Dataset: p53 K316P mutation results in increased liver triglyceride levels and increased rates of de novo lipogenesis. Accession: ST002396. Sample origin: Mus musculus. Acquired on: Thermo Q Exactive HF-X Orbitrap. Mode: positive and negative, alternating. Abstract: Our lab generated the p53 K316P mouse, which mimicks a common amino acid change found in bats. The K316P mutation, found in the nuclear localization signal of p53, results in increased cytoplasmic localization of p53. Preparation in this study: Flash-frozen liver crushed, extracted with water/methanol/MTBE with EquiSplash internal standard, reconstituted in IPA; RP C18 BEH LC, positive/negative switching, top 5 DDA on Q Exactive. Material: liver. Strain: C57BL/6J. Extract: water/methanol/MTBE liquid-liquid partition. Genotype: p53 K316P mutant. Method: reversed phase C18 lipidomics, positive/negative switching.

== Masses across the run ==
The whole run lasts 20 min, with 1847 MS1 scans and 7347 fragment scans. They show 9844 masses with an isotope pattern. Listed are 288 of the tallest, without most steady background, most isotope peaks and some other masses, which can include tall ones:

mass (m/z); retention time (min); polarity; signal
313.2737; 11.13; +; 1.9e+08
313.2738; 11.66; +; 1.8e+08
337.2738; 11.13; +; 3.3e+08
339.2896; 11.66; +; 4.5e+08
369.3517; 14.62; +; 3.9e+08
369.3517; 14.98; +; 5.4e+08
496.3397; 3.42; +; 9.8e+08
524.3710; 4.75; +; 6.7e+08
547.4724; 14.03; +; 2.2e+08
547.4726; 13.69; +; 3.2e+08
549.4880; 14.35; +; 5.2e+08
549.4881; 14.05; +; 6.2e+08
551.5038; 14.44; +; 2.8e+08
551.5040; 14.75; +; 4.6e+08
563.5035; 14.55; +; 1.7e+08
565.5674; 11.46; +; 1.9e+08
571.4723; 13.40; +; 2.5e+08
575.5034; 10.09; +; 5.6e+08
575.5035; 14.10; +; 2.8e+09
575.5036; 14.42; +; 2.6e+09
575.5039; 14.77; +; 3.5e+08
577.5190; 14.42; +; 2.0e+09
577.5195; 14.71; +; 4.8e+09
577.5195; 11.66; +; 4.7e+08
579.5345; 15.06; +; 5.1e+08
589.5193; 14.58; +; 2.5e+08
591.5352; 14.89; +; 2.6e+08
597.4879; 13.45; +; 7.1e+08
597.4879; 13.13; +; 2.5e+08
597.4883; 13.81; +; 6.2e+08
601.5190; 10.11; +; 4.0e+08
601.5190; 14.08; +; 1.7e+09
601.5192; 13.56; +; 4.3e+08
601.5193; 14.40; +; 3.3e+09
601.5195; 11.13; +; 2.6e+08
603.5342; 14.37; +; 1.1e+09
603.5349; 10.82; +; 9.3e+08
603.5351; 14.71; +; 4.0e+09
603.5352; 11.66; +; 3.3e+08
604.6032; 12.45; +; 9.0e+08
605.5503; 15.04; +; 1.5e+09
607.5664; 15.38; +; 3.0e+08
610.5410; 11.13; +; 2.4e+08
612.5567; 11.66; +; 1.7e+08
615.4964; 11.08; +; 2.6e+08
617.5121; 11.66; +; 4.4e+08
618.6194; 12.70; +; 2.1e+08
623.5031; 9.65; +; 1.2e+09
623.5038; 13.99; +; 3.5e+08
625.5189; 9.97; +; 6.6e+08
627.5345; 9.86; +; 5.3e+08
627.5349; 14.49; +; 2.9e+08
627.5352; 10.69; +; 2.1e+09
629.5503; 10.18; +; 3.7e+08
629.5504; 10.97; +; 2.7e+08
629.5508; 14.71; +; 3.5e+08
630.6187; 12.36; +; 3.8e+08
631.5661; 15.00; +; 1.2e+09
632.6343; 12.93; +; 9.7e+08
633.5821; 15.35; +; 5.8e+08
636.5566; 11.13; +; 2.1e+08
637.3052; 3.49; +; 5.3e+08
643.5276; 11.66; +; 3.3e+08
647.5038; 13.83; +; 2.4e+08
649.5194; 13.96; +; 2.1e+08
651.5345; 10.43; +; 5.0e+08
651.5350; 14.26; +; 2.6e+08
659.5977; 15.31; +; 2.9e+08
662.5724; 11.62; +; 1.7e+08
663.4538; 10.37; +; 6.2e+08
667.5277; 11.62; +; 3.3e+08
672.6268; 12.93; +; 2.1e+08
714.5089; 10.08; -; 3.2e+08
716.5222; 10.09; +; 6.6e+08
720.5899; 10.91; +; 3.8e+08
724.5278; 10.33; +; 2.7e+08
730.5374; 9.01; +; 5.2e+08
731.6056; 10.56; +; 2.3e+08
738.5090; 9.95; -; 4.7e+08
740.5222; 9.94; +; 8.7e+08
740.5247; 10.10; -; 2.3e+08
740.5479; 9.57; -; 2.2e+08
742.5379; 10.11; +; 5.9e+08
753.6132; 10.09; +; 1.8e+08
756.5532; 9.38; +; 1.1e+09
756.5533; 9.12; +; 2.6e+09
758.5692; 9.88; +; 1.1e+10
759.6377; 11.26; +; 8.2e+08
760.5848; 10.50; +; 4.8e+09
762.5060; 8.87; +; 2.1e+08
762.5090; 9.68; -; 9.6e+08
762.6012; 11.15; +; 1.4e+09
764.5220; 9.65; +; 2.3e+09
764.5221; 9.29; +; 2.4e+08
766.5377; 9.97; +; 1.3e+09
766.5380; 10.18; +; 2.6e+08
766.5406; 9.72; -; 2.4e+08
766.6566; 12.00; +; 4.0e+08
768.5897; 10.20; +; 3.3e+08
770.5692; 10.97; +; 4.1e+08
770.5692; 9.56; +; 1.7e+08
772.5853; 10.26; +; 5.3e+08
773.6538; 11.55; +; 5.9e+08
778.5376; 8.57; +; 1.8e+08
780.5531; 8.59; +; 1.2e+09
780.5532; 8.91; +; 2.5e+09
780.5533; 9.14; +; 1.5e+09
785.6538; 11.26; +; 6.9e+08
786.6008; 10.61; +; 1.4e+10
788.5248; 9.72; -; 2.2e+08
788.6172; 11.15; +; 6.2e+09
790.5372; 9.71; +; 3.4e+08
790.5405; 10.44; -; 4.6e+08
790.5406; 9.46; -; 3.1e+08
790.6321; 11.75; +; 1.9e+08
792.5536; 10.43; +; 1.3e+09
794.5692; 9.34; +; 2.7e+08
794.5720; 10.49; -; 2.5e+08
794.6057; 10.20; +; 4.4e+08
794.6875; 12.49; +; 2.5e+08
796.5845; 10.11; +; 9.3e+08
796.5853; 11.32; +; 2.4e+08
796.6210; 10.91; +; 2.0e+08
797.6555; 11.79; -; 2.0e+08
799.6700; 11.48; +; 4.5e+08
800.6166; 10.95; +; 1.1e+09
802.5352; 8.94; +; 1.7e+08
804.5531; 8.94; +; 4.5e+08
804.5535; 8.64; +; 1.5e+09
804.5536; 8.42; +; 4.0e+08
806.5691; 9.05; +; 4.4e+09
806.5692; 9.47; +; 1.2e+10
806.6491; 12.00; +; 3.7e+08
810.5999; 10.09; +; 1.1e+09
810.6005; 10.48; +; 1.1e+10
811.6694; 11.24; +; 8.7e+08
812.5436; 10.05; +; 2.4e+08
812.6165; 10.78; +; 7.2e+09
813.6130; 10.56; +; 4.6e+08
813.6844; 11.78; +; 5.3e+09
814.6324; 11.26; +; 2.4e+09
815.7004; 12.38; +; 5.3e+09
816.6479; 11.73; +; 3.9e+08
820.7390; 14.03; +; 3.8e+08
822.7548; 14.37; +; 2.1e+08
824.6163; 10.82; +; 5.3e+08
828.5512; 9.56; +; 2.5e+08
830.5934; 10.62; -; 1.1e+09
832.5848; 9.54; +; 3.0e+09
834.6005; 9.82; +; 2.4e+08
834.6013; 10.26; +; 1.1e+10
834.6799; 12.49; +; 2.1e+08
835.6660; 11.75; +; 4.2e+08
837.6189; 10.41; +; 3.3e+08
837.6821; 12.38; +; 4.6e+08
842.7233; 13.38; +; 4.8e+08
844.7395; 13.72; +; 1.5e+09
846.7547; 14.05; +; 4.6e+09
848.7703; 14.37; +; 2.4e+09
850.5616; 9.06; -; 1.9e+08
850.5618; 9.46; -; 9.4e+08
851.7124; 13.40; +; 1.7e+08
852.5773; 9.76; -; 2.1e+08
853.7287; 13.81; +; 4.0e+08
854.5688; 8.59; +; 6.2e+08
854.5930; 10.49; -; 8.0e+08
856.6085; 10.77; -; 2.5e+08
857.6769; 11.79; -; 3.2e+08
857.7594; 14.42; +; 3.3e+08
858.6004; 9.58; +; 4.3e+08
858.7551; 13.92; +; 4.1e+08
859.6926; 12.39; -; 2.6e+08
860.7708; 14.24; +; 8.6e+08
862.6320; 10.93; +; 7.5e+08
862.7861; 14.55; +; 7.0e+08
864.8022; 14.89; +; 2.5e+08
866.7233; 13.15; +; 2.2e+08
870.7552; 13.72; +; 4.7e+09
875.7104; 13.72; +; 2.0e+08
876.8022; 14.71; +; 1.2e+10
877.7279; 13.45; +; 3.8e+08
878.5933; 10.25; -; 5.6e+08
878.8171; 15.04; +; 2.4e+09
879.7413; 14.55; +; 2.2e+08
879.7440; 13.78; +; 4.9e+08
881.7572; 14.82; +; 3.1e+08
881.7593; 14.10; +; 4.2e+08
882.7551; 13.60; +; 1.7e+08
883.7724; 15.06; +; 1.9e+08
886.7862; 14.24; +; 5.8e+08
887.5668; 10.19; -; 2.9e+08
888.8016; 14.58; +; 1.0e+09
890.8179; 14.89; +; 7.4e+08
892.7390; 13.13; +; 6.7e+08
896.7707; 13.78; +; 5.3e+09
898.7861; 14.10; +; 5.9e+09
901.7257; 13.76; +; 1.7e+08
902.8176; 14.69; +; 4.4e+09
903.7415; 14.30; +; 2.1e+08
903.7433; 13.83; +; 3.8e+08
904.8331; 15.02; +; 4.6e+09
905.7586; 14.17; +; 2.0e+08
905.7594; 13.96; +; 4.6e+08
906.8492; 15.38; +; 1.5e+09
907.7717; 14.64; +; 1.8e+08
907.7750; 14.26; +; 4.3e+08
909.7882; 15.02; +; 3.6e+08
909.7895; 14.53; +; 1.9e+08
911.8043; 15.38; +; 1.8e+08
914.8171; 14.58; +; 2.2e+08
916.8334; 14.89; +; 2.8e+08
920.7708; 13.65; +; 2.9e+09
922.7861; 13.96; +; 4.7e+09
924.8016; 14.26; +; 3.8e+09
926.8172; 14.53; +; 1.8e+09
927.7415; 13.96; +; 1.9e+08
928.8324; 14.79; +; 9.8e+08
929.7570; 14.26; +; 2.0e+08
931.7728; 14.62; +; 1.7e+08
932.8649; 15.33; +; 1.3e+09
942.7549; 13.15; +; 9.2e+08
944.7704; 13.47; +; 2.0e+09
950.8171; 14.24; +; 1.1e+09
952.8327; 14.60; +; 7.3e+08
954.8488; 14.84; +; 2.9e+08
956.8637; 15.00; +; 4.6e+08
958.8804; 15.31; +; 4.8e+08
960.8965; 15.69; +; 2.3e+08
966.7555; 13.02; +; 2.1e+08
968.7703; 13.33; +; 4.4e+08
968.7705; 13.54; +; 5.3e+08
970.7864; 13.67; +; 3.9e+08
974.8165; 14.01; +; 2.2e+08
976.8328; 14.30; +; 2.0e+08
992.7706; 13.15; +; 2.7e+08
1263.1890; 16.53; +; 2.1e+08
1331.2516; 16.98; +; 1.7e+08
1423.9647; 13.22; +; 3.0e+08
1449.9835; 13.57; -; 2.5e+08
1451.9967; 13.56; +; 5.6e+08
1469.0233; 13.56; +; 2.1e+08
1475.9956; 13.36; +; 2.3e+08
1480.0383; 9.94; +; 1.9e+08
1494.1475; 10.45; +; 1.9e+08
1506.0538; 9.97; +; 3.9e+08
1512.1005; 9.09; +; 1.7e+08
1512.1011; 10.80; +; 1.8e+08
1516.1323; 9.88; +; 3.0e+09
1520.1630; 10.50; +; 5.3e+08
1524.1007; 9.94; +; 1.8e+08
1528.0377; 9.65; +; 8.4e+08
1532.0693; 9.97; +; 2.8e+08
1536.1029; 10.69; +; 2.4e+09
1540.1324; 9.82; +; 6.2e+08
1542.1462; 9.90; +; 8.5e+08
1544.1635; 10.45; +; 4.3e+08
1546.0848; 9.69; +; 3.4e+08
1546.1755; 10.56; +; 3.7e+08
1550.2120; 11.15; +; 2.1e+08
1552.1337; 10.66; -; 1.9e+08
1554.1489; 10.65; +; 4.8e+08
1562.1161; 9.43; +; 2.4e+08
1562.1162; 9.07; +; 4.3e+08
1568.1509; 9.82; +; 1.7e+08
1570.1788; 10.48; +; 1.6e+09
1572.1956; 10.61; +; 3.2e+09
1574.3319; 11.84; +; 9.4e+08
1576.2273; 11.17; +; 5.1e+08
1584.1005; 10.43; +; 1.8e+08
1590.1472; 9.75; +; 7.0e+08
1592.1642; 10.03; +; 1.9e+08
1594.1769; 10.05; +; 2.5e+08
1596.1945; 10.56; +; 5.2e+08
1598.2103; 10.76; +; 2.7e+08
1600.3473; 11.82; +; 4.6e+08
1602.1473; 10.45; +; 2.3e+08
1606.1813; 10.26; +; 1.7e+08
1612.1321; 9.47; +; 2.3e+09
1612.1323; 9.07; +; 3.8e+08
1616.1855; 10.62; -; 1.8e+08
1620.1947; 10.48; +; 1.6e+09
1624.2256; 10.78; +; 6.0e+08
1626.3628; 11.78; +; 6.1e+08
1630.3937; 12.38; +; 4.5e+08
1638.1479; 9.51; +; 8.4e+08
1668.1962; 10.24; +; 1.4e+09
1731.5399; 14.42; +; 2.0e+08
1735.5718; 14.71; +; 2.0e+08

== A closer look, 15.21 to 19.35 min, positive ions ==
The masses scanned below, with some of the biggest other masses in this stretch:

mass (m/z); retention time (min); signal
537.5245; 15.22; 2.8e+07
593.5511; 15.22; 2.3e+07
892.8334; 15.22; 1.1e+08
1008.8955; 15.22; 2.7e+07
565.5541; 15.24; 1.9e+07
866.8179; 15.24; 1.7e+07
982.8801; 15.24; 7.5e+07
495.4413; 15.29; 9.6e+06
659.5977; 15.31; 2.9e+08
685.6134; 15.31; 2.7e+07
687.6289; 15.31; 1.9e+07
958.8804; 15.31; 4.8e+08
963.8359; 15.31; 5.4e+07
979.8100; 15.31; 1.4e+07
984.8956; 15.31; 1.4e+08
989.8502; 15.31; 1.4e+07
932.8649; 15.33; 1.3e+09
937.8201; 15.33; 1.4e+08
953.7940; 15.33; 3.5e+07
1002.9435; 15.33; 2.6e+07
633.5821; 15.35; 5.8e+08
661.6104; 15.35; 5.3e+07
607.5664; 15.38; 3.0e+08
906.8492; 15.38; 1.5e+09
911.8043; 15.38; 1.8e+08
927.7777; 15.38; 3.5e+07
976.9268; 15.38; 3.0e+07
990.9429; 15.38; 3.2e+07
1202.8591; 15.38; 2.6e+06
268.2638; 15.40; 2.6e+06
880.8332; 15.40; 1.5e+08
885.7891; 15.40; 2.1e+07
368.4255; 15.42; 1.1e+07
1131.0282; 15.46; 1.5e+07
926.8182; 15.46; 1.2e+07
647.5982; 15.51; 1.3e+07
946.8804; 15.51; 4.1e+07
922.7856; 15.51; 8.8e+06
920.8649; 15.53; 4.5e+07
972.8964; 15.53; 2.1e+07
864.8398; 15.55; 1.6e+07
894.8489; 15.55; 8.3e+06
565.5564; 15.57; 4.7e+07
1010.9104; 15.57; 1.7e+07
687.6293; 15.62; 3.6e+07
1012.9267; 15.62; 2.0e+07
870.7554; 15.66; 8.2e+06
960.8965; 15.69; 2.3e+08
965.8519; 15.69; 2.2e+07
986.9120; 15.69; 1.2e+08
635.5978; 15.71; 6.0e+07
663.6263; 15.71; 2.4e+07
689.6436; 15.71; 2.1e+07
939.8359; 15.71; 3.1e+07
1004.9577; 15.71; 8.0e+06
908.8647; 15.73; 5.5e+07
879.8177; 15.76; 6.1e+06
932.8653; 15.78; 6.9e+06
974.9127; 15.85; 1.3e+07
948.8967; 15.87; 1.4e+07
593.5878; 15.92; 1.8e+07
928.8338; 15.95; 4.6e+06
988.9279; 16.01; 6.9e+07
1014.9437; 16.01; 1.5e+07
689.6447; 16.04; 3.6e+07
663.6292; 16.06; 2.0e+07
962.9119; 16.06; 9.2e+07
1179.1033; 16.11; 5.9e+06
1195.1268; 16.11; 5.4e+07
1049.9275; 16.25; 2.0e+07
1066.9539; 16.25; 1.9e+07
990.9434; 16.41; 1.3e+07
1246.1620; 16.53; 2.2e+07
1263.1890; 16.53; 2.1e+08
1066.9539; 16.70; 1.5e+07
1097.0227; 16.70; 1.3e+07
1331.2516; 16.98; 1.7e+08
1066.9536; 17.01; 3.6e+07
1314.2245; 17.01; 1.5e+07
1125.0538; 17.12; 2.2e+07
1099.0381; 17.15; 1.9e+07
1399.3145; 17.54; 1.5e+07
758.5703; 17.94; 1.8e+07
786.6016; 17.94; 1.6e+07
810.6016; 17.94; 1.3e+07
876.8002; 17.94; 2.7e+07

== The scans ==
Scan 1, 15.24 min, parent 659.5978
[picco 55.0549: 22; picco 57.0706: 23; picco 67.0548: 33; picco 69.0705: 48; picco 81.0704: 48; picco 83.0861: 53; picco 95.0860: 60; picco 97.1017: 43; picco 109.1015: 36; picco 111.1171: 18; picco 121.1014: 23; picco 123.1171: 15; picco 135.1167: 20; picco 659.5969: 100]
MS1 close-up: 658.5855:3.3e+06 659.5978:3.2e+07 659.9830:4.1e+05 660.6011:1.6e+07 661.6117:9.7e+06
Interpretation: Likely formula C43H80O5 ([M+H-H2O]+, ion C43H79O4+). Class: Glycerolipids.
Peak assignments: m/z 659.5969 precursor | m/z 135.1167 C10H15+ | m/z 123.1171 C9H15+ | m/z 121.1014 C9H13+ | m/z 111.1171 C8H15+ | m/z 109.1015 C8H13+ | m/z 97.1017 C7H13+ | m/z 95.0860 C7H11+ | m/z 83.0861 C6H11+ | m/z 81.0704 C6H9+ | m/z 69.0705 C5H9+ | m/z 67.0548 C5H7+ | m/z 57.0706 C4H9+ | m/z 55.0549 C4H7+

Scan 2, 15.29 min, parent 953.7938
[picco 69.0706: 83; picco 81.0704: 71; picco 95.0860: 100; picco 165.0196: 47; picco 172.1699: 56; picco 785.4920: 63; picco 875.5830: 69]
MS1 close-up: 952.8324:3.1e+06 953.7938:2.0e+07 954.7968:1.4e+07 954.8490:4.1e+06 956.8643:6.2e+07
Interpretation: Best ion formula, uncertain: C59H110KO6+.
Peak assignments: m/z 165.0196 C8H5O4+ | m/z 95.0860 C7H11+ | m/z 81.0704 C6H9+ | m/z 69.0706 C5H9+

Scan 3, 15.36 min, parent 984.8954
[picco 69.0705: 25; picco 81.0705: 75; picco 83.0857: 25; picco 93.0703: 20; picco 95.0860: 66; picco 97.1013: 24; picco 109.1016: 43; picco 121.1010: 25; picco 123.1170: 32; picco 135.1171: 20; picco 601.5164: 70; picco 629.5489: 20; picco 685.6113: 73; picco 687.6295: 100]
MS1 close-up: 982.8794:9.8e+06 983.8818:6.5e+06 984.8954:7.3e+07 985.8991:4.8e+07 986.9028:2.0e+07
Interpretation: Tentative: TG 60:4 (C63H114O6, [M+NH4]+).
Peak assignments: m/z 687.6295 C45H83O4+ | m/z 135.1171 C10H15+ | m/z 123.1170 C9H15+ | m/z 121.1010 C9H13+ | m/z 109.1016 C8H13+ | m/z 97.1013 C7H13+ | m/z 95.0860 C7H11+ | m/z 93.0703 C7H9+

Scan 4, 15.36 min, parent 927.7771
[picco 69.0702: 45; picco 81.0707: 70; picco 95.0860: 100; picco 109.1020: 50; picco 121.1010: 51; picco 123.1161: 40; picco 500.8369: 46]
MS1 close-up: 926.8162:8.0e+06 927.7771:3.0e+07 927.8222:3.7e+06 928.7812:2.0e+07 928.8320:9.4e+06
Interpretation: Best ion formula, uncertain: C57H108KO6+.
Peak assignments: m/z 121.1010 C9H13+ | m/z 109.1020 C8H13+ | m/z 95.0860 C7H11+ | m/z 81.0707 C6H9+ | m/z 69.0702 C5H9+

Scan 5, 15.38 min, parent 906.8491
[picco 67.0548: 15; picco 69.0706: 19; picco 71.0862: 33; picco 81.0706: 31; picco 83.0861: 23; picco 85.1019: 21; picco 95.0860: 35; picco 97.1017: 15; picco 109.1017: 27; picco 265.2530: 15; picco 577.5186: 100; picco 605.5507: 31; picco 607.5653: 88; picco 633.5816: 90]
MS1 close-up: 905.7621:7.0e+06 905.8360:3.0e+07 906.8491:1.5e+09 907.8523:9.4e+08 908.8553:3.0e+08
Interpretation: Appears at about the same time as scan 4, and the two masses fit one molecule, C57H108O6, as [M+K]+ there and [M+NH4]+ here. triacylglycerol; TG 54:1; C57H108O6; [M+NH4]+.
Peak assignments: m/z 633.5816 C41H77O4+ | m/z 605.5507 C39H73O4+ | m/z 265.2530 C18H33O+ | m/z 109.1017 C8H13+ | m/z 97.1017 C7H13+ | m/z 95.0860 C7H11+ | m/z 85.1019 C6H13+ | m/z 83.0861 C6H11+ | m/z 81.0706 C6H9+ | m/z 71.0862 C5H11+ | m/z 69.0706 C5H9+ | m/z 67.0548 C5H7+

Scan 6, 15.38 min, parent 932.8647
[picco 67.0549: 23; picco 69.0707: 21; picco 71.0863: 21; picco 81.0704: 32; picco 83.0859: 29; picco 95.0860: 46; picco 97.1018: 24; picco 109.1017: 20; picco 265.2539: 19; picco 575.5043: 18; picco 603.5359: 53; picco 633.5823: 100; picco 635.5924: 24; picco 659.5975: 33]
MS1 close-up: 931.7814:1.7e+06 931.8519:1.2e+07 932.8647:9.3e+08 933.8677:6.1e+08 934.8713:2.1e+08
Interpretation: Comes out with scan 2, and the two masses fit one molecule, C59H110O6, as [M+K]+ there and [M+NH4]+ here. [M+NH4]+ of TG 56:2, C59H110O6 (rule-based lipid annotation).
Peak assignments: m/z 659.5975 C43H79O4+ | m/z 633.5823 C41H77O4+ | m/z 603.5359 C39H71O4+ | m/z 575.5043 C37H67O4+ | m/z 265.2539 C18H33O+ | m/z 109.1017 C8H13+ | m/z 97.1018 C7H13+ | m/z 95.0860 C7H11+ | m/z 83.0859 C6H11+ | m/z 81.0704 C6H9+ | m/z 71.0863 C5H11+ | m/z 69.0707 C5H9+ | m/z 67.0549 C5H7+

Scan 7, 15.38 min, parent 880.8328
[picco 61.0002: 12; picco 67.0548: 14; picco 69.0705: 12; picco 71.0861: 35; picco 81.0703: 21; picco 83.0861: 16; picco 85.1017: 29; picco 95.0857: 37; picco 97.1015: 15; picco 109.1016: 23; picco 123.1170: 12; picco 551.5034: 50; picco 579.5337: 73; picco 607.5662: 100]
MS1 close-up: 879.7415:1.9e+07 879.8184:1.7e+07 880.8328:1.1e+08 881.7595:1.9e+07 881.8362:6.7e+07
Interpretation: Level 3: TG 52:0 | C55H106O6 | [M+NH4]+.
Peak assignments: m/z 607.5662 C39H75O4+ | m/z 551.5034 C35H67O4+ | m/z 123.1170 C9H15+ | m/z 109.1016 C8H13+ | m/z 97.1015 C7H13+ | m/z 95.0857 C7H11+ | m/z 85.1017 C6H13+ | m/z 83.0861 C6H11+ | m/z 81.0703 C6H9+ | m/z 71.0861 C5H11+ | m/z 69.0705 C5H9+ | m/z 67.0548 C5H7+

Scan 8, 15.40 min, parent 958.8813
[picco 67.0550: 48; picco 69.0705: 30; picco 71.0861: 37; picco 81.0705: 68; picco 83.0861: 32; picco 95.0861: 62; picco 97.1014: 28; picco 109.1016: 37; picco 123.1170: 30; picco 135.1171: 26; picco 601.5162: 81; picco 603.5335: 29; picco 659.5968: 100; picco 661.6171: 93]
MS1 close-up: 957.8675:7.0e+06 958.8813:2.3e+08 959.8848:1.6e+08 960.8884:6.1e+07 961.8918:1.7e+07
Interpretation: [M+NH4]+ of TG 58:3, C61H112O6 (rule-based lipid annotation).
Peak assignments: m/z 661.6171 C43H81O4+ | m/z 135.1171 C10H15+ | m/z 123.1170 C9H15+ | m/z 109.1016 C8H13+ | m/z 97.1014 C7H13+ | m/z 95.0861 C7H11+ | m/z 83.0861 C6H11+ | m/z 81.0705 C6H9+ | m/z 71.0861 C5H11+ | m/z 69.0705 C5H9+ | m/z 67.0550 C5H7+

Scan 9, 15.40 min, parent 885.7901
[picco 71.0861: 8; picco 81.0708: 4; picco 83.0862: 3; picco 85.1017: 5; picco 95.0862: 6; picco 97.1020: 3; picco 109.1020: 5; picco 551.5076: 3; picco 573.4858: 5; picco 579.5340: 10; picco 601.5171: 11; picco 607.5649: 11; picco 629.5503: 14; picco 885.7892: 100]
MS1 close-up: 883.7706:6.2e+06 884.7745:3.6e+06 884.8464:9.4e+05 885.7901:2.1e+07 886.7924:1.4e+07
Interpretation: Appears at about the same time as scan 7, and the two masses fit one molecule, C55H106O6, as [M+NH4]+ there and [M+Na]+ here. That would make the ion C55H106NaO6+.
Peak assignments: m/z 885.7892 precursor | m/z 629.5503 C39H74NaO4+ | m/z 607.5649 C37H76NaO4+ | m/z 601.5171 C37H70NaO4+ | m/z 579.5340 C35H72NaO4+ | m/z 573.4858 C35H66NaO4+ | m/z 551.5076 C35H67O4+ | m/z 109.1020 C8H13+ | m/z 97.1020 C7H13+ | m/z 95.0862 C7H11+ | m/z 85.1017 C6H13+ | m/z 83.0862 C6H11+ | m/z 81.0708 C6H9+ | m/z 71.0861 C5H11+

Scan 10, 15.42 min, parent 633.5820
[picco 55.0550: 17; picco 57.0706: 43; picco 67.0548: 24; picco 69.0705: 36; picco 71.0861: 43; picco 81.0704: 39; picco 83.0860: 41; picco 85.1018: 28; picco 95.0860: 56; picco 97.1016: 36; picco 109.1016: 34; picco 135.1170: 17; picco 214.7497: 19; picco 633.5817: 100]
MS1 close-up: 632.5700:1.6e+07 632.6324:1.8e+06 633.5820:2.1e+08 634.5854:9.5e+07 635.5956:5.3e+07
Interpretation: Comes out with scan 5, whose fragments include this mass, so it may be a piece formed before the scan. Going by this scan only: Best ion formula, uncertain: C41H77O4+.
Peak assignments: m/z 633.5817 precursor | m/z 135.1170 C10H15+ | m/z 109.1016 C8H13+ | m/z 97.1016 C7H13+ | m/z 95.0860 C7H11+ | m/z 85.1018 C6H13+ | m/z 83.0860 C6H11+ | m/z 81.0704 C6H9+ | m/z 71.0861 C5H11+ | m/z 69.0705 C5H9+ | m/z 67.0548 C5H7+ | m/z 57.0706 C4H9+ | m/z 55.0550 C4H7+

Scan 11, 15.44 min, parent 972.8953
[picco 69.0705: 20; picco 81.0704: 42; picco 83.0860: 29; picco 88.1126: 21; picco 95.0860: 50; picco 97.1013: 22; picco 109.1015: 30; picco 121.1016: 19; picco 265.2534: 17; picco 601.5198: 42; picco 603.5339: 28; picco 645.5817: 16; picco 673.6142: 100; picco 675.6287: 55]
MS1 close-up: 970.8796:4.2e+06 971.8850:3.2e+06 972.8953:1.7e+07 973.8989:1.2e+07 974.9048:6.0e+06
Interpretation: Ion formula C62H118NO6+; adduct and structure open.
Peak assignments: m/z 675.6287 C44H83O4+ | m/z 673.6142 C44H81O4+ | m/z 645.5817 C42H77O4+ | m/z 601.5198 C39H69O4+ | m/z 265.2534 C18H33O+ | m/z 121.1016 C9H13+ | m/z 109.1015 C8H13+ | m/z 97.1013 C7H13+ | m/z 95.0860 C7H11+ | m/z 83.0860 C6H11+ | m/z 81.0704 C6H9+ | m/z 69.0705 C5H9+

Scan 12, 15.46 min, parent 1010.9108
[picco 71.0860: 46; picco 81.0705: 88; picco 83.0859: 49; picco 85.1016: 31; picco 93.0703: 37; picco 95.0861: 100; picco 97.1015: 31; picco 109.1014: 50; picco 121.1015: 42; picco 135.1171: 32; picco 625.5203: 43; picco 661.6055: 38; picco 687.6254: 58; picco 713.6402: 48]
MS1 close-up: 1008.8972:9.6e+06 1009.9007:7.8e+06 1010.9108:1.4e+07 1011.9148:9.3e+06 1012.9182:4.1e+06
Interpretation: Ion formula C65H120NO6+; adduct and structure open. Class: Glycerolipids.
Peak assignments: m/z 661.6055 C42H79NO4+• | m/z 625.5203 C41H69O4+ | m/z 135.1171 C10H15+ | m/z 121.1015 C9H13+ | m/z 109.1014 C8H13+ | m/z 97.1015 C7H13+ | m/z 95.0861 C7H11+ | m/z 93.0703 C7H9+ | m/z 85.1016 C6H13+ | m/z 83.0859 C6H11+ | m/z 81.0705 C6H9+ | m/z 71.0860 C5H11+

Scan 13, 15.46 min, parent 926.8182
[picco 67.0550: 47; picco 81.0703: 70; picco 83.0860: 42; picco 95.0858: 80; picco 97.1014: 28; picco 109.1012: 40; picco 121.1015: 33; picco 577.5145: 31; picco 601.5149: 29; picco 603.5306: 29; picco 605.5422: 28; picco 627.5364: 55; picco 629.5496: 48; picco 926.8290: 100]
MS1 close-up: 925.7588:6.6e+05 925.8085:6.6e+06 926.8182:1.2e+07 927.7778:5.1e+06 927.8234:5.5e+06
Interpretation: Ion formula C59H108NO6+; adduct and structure open.
Peak assignments: m/z 926.8290 precursor | m/z 627.5364 C41H71O4+ | m/z 605.5422 C38H71NO4+• | m/z 121.1015 C9H13+ | m/z 109.1012 C8H13+ | m/z 97.1014 C7H13+ | m/z 95.0858 C7H11+ | m/z 83.0860 C6H11+ | m/z 81.0703 C6H9+ | m/z 67.0550 C5H7+

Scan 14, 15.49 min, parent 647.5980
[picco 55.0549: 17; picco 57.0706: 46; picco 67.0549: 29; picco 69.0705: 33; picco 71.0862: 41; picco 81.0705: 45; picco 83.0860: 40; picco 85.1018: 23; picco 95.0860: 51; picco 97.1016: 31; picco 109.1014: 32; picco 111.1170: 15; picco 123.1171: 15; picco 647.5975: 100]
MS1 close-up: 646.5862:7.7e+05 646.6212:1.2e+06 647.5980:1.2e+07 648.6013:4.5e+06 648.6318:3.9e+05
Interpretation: Best ion formula, uncertain: C42H79O4+.
Peak assignments: m/z 647.5975 precursor | m/z 123.1171 C9H15+ | m/z 111.1170 C8H15+ | m/z 109.1014 C8H13+ | m/z 97.1016 C7H13+ | m/z 95.0860 C7H11+ | m/z 85.1018 C6H13+ | m/z 83.0860 C6H11+ | m/z 81.0705 C6H9+ | m/z 71.0862 C5H11+ | m/z 69.0705 C5H9+ | m/z 67.0549 C5H7+ | m/z 57.0706 C4H9+ | m/z 55.0549 C4H7+

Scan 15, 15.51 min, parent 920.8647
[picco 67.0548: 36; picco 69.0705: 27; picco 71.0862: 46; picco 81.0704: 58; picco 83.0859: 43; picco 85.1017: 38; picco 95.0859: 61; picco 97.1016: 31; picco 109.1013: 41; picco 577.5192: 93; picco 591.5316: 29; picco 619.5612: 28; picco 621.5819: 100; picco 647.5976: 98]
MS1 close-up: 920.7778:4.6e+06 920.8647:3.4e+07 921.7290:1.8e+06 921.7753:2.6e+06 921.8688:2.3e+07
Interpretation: [M+NH4]+ of TG 55:1, C58H110O6 (rule-based lipid annotation). Sum composition; the individual chains are not resolved.
Peak assignments: m/z 647.5976 C42H79O4+ | m/z 621.5819 C40H77O4+ | m/z 577.5192 C37H69O4+ | m/z 109.1013 C8H13+ | m/z 97.1016 C7H13+ | m/z 95.0859 C7H11+ | m/z 85.1017 C6H13+ | m/z 83.0859 C6H11+ | m/z 81.0704 C6H9+ | m/z 71.0862 C5H11+ | m/z 69.0705 C5H9+ | m/z 67.0548 C5H7+

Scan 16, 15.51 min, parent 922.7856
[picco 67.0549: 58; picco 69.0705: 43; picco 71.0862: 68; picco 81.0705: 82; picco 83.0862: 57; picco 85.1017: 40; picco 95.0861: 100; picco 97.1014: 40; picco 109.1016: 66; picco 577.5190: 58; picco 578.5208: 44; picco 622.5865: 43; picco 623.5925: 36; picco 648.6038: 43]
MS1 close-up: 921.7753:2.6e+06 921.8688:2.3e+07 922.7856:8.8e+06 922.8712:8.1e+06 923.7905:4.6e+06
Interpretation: Best ion formula, uncertain: C59H104NO6+. The spectrum may be mixed.
Peak assignments: m/z 577.5190 C37H69O4+ | m/z 109.1016 C8H13+ | m/z 97.1014 C7H13+ | m/z 95.0861 C7H11+ | m/z 85.1017 C6H13+ | m/z 83.0862 C6H11+ | m/z 81.0705 C6H9+ | m/z 71.0862 C5H11+ | m/z 69.0705 C5H9+ | m/z 67.0549 C5H7+

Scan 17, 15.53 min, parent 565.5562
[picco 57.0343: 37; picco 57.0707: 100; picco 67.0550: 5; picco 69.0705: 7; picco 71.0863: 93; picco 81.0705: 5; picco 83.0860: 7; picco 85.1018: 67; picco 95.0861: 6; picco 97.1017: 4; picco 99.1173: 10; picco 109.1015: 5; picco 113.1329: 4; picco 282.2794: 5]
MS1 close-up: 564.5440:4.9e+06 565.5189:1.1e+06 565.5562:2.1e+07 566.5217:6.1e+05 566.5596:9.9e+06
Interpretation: The ion is best explained as C37H73O3+.
Peak assignments: m/z 113.1329 C8H17+ | m/z 109.1015 C8H13+ | m/z 99.1173 C7H15+ | m/z 97.1017 C7H13+ | m/z 95.0861 C7H11+ | m/z 85.1018 C6H13+ | m/z 83.0860 C6H11+ | m/z 81.0705 C6H9+ | m/z 71.0863 C5H11+ | m/z 69.0705 C5H9+ | m/z 67.0550 C5H7+ | m/z 57.0707 C4H9+ | m/z 57.0343 C3H5O+

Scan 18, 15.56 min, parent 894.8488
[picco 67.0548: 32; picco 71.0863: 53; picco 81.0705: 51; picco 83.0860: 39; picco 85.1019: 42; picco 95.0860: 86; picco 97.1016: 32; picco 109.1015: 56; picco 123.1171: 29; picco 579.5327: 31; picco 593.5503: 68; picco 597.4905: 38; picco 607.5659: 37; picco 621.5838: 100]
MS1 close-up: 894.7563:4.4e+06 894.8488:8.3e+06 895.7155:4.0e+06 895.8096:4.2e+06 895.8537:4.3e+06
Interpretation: Level 3: TG 53:0 | C56H108O6 | [M+NH4]+.
Peak assignments: m/z 621.5838 C40H77O4+ | m/z 607.5659 C39H75O4+ | m/z 593.5503 C38H73O4+ | m/z 123.1171 C9H15+ | m/z 109.1015 C8H13+ | m/z 97.1016 C7H13+ | m/z 95.0860 C7H11+ | m/z 85.1019 C6H13+ | m/z 83.0860 C6H11+ | m/z 81.0705 C6H9+ | m/z 71.0863 C5H11+ | m/z 67.0548 C5H7+

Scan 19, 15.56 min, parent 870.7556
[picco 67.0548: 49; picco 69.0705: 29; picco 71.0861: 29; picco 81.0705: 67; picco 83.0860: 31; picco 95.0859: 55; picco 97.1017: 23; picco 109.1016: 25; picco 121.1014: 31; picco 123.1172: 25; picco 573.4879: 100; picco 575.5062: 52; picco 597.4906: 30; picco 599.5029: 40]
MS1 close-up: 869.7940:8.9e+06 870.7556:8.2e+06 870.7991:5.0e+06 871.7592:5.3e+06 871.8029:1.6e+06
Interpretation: Best ion formula, uncertain: C55H100NO6+.
Peak assignments: m/z 597.4906 C39H65O4+ | m/z 575.5062 C37H67O4+ | m/z 573.4879 C37H65O4+ | m/z 123.1172 C9H15+ | m/z 121.1014 C9H13+ | m/z 109.1016 C8H13+ | m/z 97.1017 C7H13+ | m/z 95.0859 C7H11+ | m/z 83.0860 C6H11+ | m/z 81.0705 C6H9+ | m/z 71.0861 C5H11+ | m/z 69.0705 C5H9+ | m/z 67.0548 C5H7+

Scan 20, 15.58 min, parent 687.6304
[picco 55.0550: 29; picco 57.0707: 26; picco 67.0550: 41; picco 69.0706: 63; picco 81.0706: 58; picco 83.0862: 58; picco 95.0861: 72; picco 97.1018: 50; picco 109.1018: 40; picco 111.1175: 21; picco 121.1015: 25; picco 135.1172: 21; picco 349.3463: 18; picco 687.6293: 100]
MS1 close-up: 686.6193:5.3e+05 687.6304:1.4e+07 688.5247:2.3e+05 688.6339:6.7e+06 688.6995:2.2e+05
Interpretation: Likely formula C45H84O5 ([M+H-H2O]+, ion C45H83O4+).
Peak assignments: m/z 687.6293 precursor | m/z 349.3463 C24H45O+ | m/z 135.1172 C10H15+ | m/z 121.1015 C9H13+ | m/z 111.1175 C8H15+ | m/z 109.1018 C8H13+ | m/z 97.1018 C7H13+ | m/z 95.0861 C7H11+ | m/z 83.0862 C6H11+ | m/z 81.0706 C6H9+ | m/z 69.0706 C5H9+ | m/z 67.0550 C5H7+ | m/z 57.0707 C4H9+ | m/z 55.0550 C4H7+

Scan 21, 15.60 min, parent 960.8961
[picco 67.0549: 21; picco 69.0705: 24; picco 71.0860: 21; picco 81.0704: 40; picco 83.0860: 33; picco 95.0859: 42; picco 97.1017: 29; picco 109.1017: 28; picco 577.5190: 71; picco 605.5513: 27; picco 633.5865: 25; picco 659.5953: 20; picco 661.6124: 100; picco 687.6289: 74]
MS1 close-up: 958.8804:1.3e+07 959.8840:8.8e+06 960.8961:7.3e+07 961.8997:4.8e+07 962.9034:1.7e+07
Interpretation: Level 3: TG 58:2 | C61H114O6 | [M+NH4]+.
Peak assignments: m/z 687.6289 C45H83O4+ | m/z 633.5865 C41H77O4+ | m/z 605.5513 C39H73O4+ | m/z 577.5190 C37H69O4+ | m/z 109.1017 C8H13+ | m/z 97.1017 C7H13+ | m/z 95.0859 C7H11+ | m/z 83.0860 C6H11+ | m/z 81.0704 C6H9+ | m/z 71.0860 C5H11+ | m/z 69.0705 C5H9+ | m/z 67.0549 C5H7+

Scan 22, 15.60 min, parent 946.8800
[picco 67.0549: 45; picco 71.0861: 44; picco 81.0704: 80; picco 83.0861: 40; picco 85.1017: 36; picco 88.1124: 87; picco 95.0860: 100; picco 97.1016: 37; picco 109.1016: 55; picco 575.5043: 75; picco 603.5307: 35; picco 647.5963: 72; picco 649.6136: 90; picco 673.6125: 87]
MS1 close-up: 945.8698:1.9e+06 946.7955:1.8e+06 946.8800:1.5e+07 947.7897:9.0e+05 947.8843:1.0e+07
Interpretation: Ion formula C60H116NO6+; adduct and structure open.
Peak assignments: m/z 649.6136 C42H81O4+ | m/z 575.5043 C37H67O4+ | m/z 109.1016 C8H13+ | m/z 97.1016 C7H13+ | m/z 95.0860 C7H11+ | m/z 85.1017 C6H13+ | m/z 83.0861 C6H11+ | m/z 81.0704 C6H9+ | m/z 71.0861 C5H11+ | m/z 67.0549 C5H7+

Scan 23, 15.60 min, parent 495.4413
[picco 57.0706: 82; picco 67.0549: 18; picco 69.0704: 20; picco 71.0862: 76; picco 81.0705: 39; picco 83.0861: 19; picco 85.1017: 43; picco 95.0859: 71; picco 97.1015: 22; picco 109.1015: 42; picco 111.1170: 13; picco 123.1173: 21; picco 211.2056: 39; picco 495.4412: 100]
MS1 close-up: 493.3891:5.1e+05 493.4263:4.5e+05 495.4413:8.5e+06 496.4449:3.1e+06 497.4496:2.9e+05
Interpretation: Ion formula C31H59O4+; adduct and structure open.
Peak assignments: m/z 495.4412 precursor | m/z 211.2056 C14H27O+ | m/z 123.1173 C9H15+ | m/z 111.1170 C8H15+ | m/z 109.1015 C8H13+ | m/z 97.1015 C7H13+ | m/z 95.0859 C7H11+ | m/z 85.1017 C6H13+ | m/z 83.0861 C6H11+ | m/z 81.0705 C6H9+ | m/z 71.0862 C5H11+ | m/z 69.0704 C5H9+ | m/z 67.0549 C5H7+ | m/z 57.0706 C4H9+

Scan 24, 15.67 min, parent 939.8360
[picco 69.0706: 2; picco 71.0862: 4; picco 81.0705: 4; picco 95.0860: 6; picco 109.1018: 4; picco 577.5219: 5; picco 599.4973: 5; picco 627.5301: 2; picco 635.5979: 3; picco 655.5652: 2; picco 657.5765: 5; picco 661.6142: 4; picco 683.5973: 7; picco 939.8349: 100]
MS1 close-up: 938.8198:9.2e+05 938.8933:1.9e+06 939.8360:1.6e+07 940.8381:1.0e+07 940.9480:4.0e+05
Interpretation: Best ion formula, uncertain: C59H112NaO6+.
Peak assignments: m/z 939.8349 precursor | m/z 683.5973 C43H80NaO4+ | m/z 655.5652 C41H76NaO4+ | m/z 577.5219 C37H69O4+ | m/z 109.1018 C8H13+ | m/z 95.0860 C7H11+ | m/z 81.0705 C6H9+ | m/z 71.0862 C5H11+ | m/z 69.0706 C5H9+

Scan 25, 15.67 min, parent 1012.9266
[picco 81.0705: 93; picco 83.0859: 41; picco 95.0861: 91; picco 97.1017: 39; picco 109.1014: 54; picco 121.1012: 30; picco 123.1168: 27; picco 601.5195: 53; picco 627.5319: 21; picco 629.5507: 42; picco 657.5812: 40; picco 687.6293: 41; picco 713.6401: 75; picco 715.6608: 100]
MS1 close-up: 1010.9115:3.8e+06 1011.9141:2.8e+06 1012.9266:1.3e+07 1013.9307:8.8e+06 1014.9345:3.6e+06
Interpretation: [M+NH4]+ of TG 62:4, C65H118O6 (rule-based lipid annotation). Sum composition; the individual chains are not resolved.
Peak assignments: m/z 715.6608 C47H87O4+ | m/z 687.6293 C45H83O4+ | m/z 657.5812 C43H77O4+ | m/z 629.5507 C41H73O4+ | m/z 601.5195 C39H69O4+ | m/z 123.1168 C9H15+ | m/z 121.1012 C9H13+ | m/z 109.1014 C8H13+ | m/z 97.1017 C7H13+ | m/z 95.0861 C7H11+ | m/z 83.0859 C6H11+ | m/z 81.0705 C6H9+

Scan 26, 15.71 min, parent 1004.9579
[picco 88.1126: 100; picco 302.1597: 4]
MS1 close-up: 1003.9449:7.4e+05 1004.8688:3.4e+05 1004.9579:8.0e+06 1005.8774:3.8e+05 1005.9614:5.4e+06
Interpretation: Best ion formula, uncertain: C64H126NO6+.
Peak assignments: m/z 302.1597 C14H24NO6+

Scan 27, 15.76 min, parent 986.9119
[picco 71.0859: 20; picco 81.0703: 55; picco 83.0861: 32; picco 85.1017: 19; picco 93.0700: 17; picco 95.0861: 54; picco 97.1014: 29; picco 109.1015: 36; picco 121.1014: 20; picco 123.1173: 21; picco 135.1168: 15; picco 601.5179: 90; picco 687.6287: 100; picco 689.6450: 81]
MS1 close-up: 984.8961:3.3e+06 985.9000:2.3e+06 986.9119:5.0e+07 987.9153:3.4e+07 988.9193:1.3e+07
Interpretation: Level 3: TG 60:3 | C63H116O6 | [M+NH4]+.
Peak assignments: m/z 689.6450 C45H85O4+ | m/z 687.6287 C45H83O4+ | m/z 135.1168 C10H15+ | m/z 123.1173 C9H15+ | m/z 121.1014 C9H13+ | m/z 109.1015 C8H13+ | m/z 97.1014 C7H13+ | m/z 95.0861 C7H11+ | m/z 93.0700 C7H9+ | m/z 85.1017 C6H13+ | m/z 83.0861 C6H11+ | m/z 81.0703 C6H9+ | m/z 71.0859 C5H11+

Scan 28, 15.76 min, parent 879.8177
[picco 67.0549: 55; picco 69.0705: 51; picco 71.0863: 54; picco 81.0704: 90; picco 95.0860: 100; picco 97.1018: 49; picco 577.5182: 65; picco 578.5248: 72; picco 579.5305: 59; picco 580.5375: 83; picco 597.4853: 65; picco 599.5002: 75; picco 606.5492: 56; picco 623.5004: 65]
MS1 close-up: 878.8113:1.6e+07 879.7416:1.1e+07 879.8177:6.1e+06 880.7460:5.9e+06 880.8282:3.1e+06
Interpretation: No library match. No confident formula. By mass alone: 97.1018 C7H13+, 95.0860 C7H11+, 81.0704 C6H9+, 71.0863 C5H11+, 69.0705 C5H9+, 67.0549 C5H7+. The spectrum may be mixed.

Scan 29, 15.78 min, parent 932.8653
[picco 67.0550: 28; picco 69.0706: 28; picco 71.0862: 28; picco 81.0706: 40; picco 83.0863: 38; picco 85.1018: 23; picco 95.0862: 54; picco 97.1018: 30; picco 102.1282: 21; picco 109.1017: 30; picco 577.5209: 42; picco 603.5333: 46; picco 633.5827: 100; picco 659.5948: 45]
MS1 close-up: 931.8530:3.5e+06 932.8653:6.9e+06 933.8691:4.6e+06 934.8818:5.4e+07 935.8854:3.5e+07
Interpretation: Ion formula C59H114NO6+; adduct and structure open.
Peak assignments: m/z 633.5827 C41H77O4+ | m/z 577.5209 C37H69O4+ | m/z 109.1017 C8H13+ | m/z 97.1018 C7H13+ | m/z 95.0862 C7H11+ | m/z 85.1018 C6H13+ | m/z 83.0863 C6H11+ | m/z 81.0706 C6H9+ | m/z 71.0862 C5H11+ | m/z 69.0706 C5H9+ | m/z 67.0550 C5H7+

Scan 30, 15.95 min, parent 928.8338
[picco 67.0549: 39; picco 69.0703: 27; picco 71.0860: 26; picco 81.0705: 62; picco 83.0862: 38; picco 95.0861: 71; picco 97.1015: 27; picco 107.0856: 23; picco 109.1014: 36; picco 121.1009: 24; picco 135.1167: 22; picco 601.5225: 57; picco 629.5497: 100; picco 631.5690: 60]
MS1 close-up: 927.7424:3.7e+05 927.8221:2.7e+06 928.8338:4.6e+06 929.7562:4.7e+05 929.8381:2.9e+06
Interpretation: Lipid: TG 56:4 (C59H106O6, [M+NH4]+).
Peak assignments: m/z 631.5690 C41H75O4+ | m/z 601.5225 C39H69O4+ | m/z 135.1167 C10H15+ | m/z 121.1009 C9H13+ | m/z 109.1014 C8H13+ | m/z 107.0856 C8H11+ | m/z 97.1015 C7H13+ | m/z 95.0861 C7H11+ | m/z 83.0862 C6H11+ | m/z 81.0705 C6H9+ | m/z 71.0860 C5H11+ | m/z 69.0703 C5H9+ | m/z 67.0549 C5H7+

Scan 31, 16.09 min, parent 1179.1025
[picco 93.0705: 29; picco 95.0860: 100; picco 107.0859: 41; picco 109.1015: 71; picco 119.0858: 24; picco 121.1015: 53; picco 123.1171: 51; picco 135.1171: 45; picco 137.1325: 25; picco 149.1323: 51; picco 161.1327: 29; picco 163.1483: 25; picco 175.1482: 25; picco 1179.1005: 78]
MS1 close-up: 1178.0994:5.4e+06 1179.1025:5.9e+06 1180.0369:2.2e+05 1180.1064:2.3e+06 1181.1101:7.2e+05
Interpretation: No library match. No confident formula. By mass alone: 163.1483 C12H19+, 161.1327 C12H17+, 137.1325 C10H17+, 135.1171 C10H15+, 123.1171 C9H15+, 121.1015 C9H13+, 119.0858 C9H11+, 109.1015 C8H13+, 107.0859 C8H11+, 95.0860 C7H11+, 93.0705 C7H9+.

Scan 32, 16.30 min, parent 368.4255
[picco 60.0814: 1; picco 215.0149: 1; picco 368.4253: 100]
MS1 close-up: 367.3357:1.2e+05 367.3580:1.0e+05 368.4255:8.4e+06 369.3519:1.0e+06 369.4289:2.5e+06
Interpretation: Best ion formula, uncertain: C25H54N+.

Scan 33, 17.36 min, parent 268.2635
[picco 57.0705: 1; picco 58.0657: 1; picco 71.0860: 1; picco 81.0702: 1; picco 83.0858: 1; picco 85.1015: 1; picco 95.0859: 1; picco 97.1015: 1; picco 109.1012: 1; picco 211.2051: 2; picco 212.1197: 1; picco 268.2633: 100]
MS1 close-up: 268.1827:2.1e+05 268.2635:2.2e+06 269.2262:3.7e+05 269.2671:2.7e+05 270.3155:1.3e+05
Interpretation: Ion formula C17H34NO+; adduct and structure open.
Peak assignments: m/z 268.2633 precursor | m/z 109.1012 C8H13+ | m/z 97.1015 C7H13+ | m/z 95.0859 C7H11+ | m/z 85.1015 C6H13+ | m/z 83.0858 C6H11+ | m/z 81.0702 C6H9+ | m/z 71.0860 C5H11+ | m/z 58.0657 C3H8N+ | m/z 57.0705 C4H9+

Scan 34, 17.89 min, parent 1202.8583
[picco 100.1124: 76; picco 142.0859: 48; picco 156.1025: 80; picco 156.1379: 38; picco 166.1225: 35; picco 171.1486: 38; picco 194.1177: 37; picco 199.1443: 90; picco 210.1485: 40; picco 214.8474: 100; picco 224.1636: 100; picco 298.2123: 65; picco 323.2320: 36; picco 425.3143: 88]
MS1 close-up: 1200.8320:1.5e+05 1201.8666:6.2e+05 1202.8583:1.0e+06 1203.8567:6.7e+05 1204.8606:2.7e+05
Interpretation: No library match. No confident formula. By mass alone: 156.1025 C8H14NO2+, 100.1124 C6H14N+.

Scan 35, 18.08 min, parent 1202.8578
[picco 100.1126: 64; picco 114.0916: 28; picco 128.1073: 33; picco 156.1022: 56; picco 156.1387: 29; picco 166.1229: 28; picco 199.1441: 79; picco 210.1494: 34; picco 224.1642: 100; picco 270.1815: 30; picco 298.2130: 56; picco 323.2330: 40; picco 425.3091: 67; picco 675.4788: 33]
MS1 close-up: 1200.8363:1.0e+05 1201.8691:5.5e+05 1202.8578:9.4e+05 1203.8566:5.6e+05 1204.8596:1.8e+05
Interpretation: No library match. No confident formula. By mass alone: 156.1387 C9H18NO+, 128.1073 C7H14NO+, 114.0916 C6H12NO+, 100.1126 C6H14N+.

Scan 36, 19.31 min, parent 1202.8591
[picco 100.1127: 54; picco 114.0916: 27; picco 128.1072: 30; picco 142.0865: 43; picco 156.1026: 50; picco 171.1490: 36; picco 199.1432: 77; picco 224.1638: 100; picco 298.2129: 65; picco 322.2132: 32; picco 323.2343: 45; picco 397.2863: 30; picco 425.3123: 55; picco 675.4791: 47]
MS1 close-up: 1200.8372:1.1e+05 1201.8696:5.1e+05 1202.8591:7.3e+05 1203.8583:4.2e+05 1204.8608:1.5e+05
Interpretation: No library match. No confident formula. By mass alone: 156.1026 C8H14NO2+, 142.0865 C7H12NO2+, 128.1072 C7H14NO+, 114.0916 C6H12NO+, 100.1127 C6H14N+.

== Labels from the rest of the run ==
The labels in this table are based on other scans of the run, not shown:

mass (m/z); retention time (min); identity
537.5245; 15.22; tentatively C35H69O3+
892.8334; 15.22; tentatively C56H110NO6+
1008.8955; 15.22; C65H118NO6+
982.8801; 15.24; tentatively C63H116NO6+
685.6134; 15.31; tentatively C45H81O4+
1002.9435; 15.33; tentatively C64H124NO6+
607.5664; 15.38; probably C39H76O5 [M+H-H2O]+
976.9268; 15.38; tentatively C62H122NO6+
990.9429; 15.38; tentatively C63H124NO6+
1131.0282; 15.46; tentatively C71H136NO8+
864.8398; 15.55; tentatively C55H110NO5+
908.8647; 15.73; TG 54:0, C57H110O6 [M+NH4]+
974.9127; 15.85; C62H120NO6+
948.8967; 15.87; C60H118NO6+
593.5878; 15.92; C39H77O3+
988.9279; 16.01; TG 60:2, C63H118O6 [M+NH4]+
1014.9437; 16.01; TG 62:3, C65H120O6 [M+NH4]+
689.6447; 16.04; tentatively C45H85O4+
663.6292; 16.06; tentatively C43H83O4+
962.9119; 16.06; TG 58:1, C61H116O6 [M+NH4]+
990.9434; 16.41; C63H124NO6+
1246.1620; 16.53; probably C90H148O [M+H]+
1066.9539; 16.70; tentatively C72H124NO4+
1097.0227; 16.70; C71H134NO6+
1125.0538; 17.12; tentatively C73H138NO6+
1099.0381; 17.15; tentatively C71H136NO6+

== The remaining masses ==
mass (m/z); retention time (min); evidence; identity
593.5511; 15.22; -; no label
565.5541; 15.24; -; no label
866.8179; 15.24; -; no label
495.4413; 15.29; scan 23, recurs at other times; C31H59O4+ (perhaps background, or a peak's tail)
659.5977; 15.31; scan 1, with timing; C43H79O4+, probably an in-source fragment of the molecule that gives 932.8649 (TG 56:2)
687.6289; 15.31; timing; probably an in-source fragment of the molecule that gives 984.8956 (tentatively TG 60:4 or an isomer)
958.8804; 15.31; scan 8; TG 58:3, C61H112O6 [M+NH4]+
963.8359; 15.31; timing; probably [M+Na]+ of the molecule that gives 958.8804 (TG 58:3)
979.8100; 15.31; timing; probably [M+K]+ of the molecule that gives 958.8804 (TG 58:3)
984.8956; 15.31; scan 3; tentatively TG 60:4 or an isomer, C63H114O6 [M+NH4]+
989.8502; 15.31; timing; probably [M+Na]+ of the molecule that gives 984.8956 (tentatively TG 60:4 or an isomer)
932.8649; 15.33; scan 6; TG 56:2, C59H110O6 [M+NH4]+
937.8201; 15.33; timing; probably [M+Na]+ of the molecule that gives 932.8649 (TG 56:2)
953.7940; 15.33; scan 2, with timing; probably [M+K]+ of the molecule that gives 932.8649 (TG 56:2)
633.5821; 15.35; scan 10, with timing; C41H77O4+, probably an in-source fragment of the molecule that gives 906.8492 (TG 54:1)
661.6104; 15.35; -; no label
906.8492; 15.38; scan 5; TG 54:1, C57H108O6 [M+NH4]+
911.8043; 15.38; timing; probably [M+Na]+ of the molecule that gives 906.8492 (TG 54:1)
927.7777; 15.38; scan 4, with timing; probably [M+K]+ of the molecule that gives 906.8492 (TG 54:1)
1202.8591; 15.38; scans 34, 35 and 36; no label
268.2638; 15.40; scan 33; C17H34NO+
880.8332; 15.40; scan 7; TG 52:0, C55H106O6 [M+NH4]+
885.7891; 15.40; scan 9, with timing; probably [M+Na]+ of the molecule that gives 880.8332 (TG 52:0)
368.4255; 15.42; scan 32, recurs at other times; tentatively C25H54N+ (perhaps background, or a peak's tail)
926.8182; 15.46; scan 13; C59H108NO6+
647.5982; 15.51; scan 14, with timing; C42H79O4+, probably an in-source fragment of the molecule that gives 920.8649 (TG 55:1)
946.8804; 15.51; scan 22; C60H116NO6+
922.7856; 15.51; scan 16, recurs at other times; tentatively C59H104NO6+ (the spectrum may be mixed) (perhaps background, or a peak's tail)
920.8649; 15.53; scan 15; TG 55:1, C58H110O6 [M+NH4]+
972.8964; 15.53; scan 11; C62H118NO6+
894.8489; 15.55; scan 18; TG 53:0, C56H108O6 [M+NH4]+
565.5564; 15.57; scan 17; C37H73O3+
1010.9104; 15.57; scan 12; C65H120NO6+
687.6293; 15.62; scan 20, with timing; C45H83O4+, probably an in-source fragment of the molecule that gives 1012.9267 (TG 62:4)
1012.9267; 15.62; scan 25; TG 62:4, C65H118O6 [M+NH4]+
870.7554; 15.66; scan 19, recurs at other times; tentatively C55H100NO6+ (perhaps background, or a peak's tail)
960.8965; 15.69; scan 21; TG 58:2, C61H114O6 [M+NH4]+
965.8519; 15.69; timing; probably [M+Na]+ of the molecule that gives 960.8965 (TG 58:2)
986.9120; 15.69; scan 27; TG 60:3, C63H116O6 [M+NH4]+
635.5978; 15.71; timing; probably an in-source fragment of the molecule that gives 939.8359 (tentatively C59H112NaO6+)
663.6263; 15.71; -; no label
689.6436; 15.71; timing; probably an in-source fragment of the molecule that gives 986.9120 (TG 60:3)
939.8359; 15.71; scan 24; tentatively C59H112NaO6+
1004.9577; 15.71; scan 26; tentatively C64H126NO6+
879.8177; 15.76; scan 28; no label
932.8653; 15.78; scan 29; C59H114NO6+
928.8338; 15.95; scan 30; TG 56:4, C59H106O6 [M+NH4]+
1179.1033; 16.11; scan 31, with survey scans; probably an isotope peak of 1178.1003
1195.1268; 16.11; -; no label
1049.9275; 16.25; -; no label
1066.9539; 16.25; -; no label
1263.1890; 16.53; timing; probably [M+NH4]+ of the molecule that gives 1246.1620 (C90H148O)
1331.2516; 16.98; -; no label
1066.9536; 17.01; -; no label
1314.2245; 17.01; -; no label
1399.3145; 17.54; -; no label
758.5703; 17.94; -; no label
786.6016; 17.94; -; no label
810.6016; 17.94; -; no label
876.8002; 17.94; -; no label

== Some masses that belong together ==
- At 15.31 min, 3 masses probably come from one molecule, TG 58:3 (C61H112O6): 958.8804 [M+NH4]+, 963.8359 [M+Na]+ and 979.8100 [M+K]+.
- At 15.31 min, 3 masses probably come from one molecule, tentatively TG 60:4 or an isomer (C63H114O6): 984.8956 [M+NH4]+, 989.8502 [M+Na]+ and 687.6289 fragment.
- At 15.33 min, 4 masses probably come from one molecule, TG 56:2 (C59H110O6): 932.8649 [M+NH4]+, 937.8201 [M+Na]+, 953.7940 [M+K]+ and 659.5977 fragment.
- At 15.38 min, 4 masses probably come from one molecule, TG 54:1 (C57H108O6): 906.8492 [M+NH4]+, 911.8043 [M+Na]+, 927.7777 [M+K]+ and 633.5821 fragment.
- At 15.40 min, 2 masses probably come from one molecule, TG 52:0 (C55H106O6): 880.8332 [M+NH4]+ and 885.7891 [M+Na]+.
- At 15.53 min, 2 masses probably come from one molecule, TG 55:1 (C58H110O6): 920.8649 [M+NH4]+ and 647.5982 fragment.
- At 15.62 min, 2 masses probably come from one molecule, TG 62:4 (C65H118O6): 1012.9267 [M+NH4]+ and 687.6293 fragment.
- At 15.69 min, 2 masses probably come from one molecule, TG 58:2 (C61H114O6): 960.8965 [M+NH4]+ and 965.8519 [M+Na]+.
- At 15.69 min, 2 masses probably come from one molecule, TG 60:3 (C63H116O6): 986.9120 [M+NH4]+ and 689.6436 fragment.
- At 16.53 min, 2 masses probably come from one molecule, C90H148O: 1246.1620 [M+H]+ and 1263.1890 [M+NH4]+.